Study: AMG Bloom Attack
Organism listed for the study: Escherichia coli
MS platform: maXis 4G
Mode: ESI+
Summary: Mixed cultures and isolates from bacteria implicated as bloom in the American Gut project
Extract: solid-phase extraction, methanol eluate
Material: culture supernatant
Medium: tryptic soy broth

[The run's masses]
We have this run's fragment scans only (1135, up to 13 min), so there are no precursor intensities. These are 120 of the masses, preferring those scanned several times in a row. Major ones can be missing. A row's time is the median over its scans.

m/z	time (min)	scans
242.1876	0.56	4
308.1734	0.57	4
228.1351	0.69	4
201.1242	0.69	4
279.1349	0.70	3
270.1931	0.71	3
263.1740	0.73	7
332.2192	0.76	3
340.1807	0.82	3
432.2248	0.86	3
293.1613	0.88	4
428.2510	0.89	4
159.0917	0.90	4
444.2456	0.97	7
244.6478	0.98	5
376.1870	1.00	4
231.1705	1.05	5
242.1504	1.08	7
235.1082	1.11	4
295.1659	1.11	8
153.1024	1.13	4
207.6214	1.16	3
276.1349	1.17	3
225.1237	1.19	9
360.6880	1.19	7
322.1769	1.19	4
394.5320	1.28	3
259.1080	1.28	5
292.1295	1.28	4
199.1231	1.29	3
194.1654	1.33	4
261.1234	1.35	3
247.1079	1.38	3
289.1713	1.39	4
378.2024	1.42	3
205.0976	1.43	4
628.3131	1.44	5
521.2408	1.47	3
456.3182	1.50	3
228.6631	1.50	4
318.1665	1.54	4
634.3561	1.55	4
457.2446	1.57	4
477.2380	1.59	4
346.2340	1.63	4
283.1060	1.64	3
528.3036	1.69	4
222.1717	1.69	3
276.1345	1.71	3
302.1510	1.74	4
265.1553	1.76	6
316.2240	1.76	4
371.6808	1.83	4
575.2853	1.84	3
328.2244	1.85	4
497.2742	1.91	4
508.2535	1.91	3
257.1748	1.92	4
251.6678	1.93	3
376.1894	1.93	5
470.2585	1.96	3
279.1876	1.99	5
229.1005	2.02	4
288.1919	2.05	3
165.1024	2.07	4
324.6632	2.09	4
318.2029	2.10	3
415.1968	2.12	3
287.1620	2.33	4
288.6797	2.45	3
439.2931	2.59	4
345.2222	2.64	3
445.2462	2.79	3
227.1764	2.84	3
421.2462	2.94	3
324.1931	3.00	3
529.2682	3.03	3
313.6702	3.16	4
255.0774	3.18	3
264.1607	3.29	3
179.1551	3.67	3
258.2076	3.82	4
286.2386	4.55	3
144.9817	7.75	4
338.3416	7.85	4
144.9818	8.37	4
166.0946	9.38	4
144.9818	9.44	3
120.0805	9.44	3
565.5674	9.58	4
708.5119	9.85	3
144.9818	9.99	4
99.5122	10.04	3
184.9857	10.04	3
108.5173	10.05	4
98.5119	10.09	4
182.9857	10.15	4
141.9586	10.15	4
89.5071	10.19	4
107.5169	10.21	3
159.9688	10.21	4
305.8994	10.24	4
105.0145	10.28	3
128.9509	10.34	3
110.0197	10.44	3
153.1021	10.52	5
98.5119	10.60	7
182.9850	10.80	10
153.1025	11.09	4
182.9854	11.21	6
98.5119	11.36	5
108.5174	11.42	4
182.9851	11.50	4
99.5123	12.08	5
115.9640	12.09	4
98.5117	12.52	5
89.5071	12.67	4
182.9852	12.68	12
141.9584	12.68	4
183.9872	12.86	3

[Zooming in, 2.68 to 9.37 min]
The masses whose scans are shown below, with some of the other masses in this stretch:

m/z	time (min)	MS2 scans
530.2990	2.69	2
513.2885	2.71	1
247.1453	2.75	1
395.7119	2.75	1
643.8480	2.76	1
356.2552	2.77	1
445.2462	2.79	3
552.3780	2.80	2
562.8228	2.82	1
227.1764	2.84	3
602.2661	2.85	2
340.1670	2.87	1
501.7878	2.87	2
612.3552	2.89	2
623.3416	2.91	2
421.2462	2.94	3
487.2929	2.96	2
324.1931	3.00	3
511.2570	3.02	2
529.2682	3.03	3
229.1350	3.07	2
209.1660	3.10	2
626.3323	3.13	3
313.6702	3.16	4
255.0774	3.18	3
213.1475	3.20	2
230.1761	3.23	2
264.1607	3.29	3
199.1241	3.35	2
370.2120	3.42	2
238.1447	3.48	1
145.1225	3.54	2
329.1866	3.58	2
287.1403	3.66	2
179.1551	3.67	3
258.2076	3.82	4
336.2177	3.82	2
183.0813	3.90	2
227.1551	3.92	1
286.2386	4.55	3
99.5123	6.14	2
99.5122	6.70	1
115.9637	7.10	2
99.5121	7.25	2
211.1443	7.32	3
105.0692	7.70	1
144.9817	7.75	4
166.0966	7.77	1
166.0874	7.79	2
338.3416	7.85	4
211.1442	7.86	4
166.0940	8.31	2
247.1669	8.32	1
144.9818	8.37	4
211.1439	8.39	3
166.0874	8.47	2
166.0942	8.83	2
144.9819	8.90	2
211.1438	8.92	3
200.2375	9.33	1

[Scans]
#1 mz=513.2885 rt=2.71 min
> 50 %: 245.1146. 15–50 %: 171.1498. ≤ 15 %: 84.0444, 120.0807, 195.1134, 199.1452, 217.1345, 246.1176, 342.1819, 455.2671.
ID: Small ions: 171.1498 C9H19N2O+, 120.0807 C8H10N+, 84.0444 C4H6NO+.

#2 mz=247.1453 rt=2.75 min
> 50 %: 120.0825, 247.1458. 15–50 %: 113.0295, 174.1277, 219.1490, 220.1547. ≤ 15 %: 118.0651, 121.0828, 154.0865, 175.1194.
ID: Composition C14H19N2O2+; not identified further.

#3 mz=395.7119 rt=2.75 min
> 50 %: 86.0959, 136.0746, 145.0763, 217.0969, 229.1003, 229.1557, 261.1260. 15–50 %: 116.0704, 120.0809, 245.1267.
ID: Small ions: 120.0809 C8H10N+, 116.0704 C5H10NO2+, 86.0959 C5H12N+.

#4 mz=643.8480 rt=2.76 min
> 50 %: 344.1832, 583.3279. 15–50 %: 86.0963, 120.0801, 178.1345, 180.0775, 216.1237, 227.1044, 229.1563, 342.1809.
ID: Small ions: 120.0801 C8H10N+, 86.0963 C5H12N+.

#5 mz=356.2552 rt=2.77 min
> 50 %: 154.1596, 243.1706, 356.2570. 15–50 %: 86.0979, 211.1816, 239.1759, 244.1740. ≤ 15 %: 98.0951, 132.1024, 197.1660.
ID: C18H34N3O4+; most likely C18H33N3O4 as [M+H]+. No structure assigned. Likely class: Carboxylic acids and derivatives.
Peak assignments: 356.2570 = C18H34N3O4+ (precursor) | 243.1706 = C12H23N2O3+ | 239.1759 = C13H23N2O2+ | 211.1816 = C12H23N2O+ | 197.1660 = C11H21N2O+ | 154.1596 = C10H20N+ | 132.1024 = C6H14NO2+

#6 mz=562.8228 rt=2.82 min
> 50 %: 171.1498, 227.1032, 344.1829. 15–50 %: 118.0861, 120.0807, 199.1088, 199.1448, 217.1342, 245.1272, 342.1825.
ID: Small ions: 171.1498 C9H19N2O+, 120.0807 C8H10N+, 118.0861 C5H12NO2+.

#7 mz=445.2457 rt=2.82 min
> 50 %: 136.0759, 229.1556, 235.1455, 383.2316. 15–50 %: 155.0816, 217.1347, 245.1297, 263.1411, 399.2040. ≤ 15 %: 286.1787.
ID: Neutral losses: C2H6O to 399.2040.

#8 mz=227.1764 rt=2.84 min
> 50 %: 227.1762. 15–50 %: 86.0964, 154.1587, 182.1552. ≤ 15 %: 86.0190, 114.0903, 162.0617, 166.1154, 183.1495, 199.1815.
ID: C12H23N2O2+; most likely C12H22N2O2 as [M+H]+. No structure assigned. Likely class: Carboxylic acids and derivatives. A better scan would help confirm this.
Possible structures for C12H22N2O2 [M+H]+ (probability): Cyclo(L-leucyl-leucyl), CC(C)CC1NC(=O)C(CC(C)C)NC1=O: 30% | Cyclo-(Leu-Ile), CCC(C)C1N=C(O)C(CC(C)C)N=C1O: 9% | cyclo(L-isoleucyl-isoleucyl), CCC(C)C1NC(=O)C(C(C)CC)NC1=O: 5% | other: 56%
Peak assignments: 227.1762 = C12H23N2O2+ (precursor) | 199.1815 = C11H23N2O+ (CO lost) | 183.1495 = C10H19N2O+ (C2H4O lost) | 154.1587 = C10H20N+ (C2H3NO2 lost) | 114.0903 = C6H12NO+ | 86.0964 = C5H12N+

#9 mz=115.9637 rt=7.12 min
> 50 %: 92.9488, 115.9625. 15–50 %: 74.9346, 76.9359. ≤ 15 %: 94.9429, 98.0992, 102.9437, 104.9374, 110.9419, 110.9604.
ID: Likely inorganic or metal-containing ion.

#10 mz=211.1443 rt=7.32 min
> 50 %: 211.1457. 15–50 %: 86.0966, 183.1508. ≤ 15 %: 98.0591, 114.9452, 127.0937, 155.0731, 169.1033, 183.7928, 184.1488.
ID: C11H19N2O2+; most likely C11H18N2O2 as [M+H]+. No structure assigned.

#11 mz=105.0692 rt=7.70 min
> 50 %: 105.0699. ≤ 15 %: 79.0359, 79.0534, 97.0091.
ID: Best ion formula, uncertain: C8H9+.

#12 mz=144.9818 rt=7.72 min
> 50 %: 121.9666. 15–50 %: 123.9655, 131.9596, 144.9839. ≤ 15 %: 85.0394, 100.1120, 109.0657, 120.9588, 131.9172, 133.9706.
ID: Likely inorganic or metal-containing ion.

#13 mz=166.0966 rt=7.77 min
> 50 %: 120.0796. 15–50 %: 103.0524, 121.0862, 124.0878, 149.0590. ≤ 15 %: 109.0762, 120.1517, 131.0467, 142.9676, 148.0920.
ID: Small ions: 121.0862 C5H13O3+, 109.0762 C6H9N2+.

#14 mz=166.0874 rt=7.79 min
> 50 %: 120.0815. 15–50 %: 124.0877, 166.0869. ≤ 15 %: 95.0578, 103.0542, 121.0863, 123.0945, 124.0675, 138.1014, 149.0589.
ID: [M+H]+ of C9H11NO2, probably Phenylalanine, NC(Cc1ccccc1)C(=O)O. Likely class: Carboxylic acids and derivatives. A better scan would help confirm this.
Possible structures for C9H11NO2 [M+H]+ (probability): Phenylalanine, NC(Cc1ccccc1)C(=O)O: 89% | other: 11%
Peak assignments: 166.0869 = C9H12NO2+ (precursor) | 149.0589 = C9H9O2+ (NH3 lost) | 120.0815 = C8H10N+ phenylalanine immonium | 103.0542 = C8H7+ (CH5NO2 lost)

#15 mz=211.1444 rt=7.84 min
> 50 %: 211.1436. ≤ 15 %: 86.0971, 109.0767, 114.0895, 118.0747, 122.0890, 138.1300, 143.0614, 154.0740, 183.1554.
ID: [M+H]+ of C11H18N2O2; a weak lead is Cyclo(proline-leucine), CC(C)CC1NC(=O)C2CCCN2C1=O or something close to it.

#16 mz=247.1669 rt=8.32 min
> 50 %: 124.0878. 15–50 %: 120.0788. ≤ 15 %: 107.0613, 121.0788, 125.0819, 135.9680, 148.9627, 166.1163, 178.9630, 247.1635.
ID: Best ion formula, uncertain: C12H19N6+. A better scan would help confirm this.
Peak assignments: 125.0819 = C5H9N4+ | 124.0878 = C6H10N3+ | 107.0613 = C6H7N2+

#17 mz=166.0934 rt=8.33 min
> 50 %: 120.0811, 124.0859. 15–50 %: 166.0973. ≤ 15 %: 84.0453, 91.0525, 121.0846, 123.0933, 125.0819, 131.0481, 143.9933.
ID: Unassigned.

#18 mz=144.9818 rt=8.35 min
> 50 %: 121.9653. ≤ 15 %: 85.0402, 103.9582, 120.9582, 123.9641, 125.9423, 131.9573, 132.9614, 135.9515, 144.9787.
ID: Best ion formula, uncertain: C2H7ClO3P+. A better scan would help confirm this. Much of the strong signal is not assigned to this ion.

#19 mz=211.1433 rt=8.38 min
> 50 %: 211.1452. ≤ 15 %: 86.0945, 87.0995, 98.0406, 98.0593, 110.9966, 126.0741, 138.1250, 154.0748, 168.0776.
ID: Composition C11H19N2O2+; not identified further. A better scan would help confirm this.

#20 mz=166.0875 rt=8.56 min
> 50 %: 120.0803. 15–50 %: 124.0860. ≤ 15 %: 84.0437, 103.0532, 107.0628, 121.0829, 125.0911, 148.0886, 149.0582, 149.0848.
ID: [M+H]+ of C9H11NO2; probably Phenylalanine, NC(Cc1ccccc1)C(=O)O or a near isomer.
Possible structures for C9H11NO2 [M+H]+ (probability): Phenylalanine, NC(Cc1ccccc1)C(=O)O: 46% | other: 54%
Peak assignments: 120.0803 = C8H10N+ (CH2O2 lost) | 103.0532 = C8H7+ (CH5NO2 lost)

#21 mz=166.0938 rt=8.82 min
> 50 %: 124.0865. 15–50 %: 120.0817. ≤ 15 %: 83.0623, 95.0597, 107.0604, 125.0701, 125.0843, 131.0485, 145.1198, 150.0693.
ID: Small ions: 124.0865 C6H10N3+.

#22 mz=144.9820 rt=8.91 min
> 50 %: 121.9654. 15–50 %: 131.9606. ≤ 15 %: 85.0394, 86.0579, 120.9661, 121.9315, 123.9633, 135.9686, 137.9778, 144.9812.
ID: Likely inorganic or metal-containing ion.

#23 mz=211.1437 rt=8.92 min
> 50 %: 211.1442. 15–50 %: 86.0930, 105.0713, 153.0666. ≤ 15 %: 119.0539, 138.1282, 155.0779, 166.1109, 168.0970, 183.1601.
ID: Best ion formula, uncertain: C11H19N2O2+. A better scan would help confirm this.

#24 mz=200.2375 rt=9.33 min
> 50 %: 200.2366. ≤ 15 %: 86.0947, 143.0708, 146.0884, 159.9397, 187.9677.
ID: Best ion formula, uncertain: C13H30N+.

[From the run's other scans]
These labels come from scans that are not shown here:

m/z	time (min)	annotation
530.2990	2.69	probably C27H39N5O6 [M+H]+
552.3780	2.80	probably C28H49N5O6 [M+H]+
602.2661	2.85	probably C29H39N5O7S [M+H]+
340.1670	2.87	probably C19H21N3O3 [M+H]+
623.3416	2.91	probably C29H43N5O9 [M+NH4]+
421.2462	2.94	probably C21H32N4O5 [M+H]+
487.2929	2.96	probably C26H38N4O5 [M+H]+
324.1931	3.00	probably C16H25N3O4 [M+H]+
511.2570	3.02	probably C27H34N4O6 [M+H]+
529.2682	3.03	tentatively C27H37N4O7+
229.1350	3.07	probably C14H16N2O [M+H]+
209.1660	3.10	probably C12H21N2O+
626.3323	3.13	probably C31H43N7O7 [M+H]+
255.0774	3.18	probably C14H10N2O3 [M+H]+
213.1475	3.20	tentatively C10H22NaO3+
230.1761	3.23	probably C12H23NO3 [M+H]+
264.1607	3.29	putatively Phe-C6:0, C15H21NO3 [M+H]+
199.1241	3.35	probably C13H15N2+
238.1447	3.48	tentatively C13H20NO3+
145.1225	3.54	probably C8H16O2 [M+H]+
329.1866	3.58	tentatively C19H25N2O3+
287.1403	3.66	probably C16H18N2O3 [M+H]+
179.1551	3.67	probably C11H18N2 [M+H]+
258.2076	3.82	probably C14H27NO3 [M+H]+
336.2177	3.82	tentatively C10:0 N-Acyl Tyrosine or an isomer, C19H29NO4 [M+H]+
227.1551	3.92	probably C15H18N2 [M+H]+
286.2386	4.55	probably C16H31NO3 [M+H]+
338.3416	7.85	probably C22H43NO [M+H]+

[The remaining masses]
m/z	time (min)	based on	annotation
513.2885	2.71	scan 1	unlabelled
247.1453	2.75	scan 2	probably C14H19N2O2+
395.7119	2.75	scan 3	unlabelled
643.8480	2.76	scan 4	unlabelled
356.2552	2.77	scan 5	probably C18H33N3O4 [M+H]+
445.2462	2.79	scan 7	unlabelled
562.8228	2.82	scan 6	unlabelled
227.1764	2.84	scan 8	probably C12H22N2O2 [M+H]+
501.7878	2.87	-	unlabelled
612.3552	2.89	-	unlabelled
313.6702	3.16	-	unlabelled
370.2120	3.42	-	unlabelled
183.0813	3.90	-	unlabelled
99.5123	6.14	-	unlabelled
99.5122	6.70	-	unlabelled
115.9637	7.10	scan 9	probably an inorganic or metal-containing ion
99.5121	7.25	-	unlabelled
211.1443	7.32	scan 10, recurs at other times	probably C11H18N2O2 [M+H]+ (perhaps background, or a peak's tail)
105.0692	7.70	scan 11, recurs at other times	tentatively C8H9+ (perhaps background, or a peak's tail)
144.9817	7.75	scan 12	probably an inorganic or metal-containing ion
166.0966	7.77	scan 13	unlabelled
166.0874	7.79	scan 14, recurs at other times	likely Phenylalanine, C9H11NO2 [M+H]+ (perhaps background, or a peak's tail)
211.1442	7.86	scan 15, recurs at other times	tentatively Cyclo(proline-leucine) or an isomer, C11H18N2O2 [M+H]+ (perhaps background, or a peak's tail)
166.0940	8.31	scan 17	unlabelled
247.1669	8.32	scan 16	tentatively C12H19N6+
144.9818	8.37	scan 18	tentatively C2H7ClO3P+ (the spectrum may be mixed)
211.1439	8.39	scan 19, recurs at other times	probably C11H19N2O2+ (perhaps background, or a peak's tail)
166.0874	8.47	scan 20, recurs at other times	likely Phenylalanine or an isomer, C9H11NO2 [M+H]+ (perhaps background, or a peak's tail)
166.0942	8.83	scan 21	unlabelled
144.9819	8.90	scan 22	probably an inorganic or metal-containing ion
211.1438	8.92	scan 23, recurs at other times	tentatively C11H19N2O2+ (perhaps background, or a peak's tail)
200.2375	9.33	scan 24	tentatively C13H30N+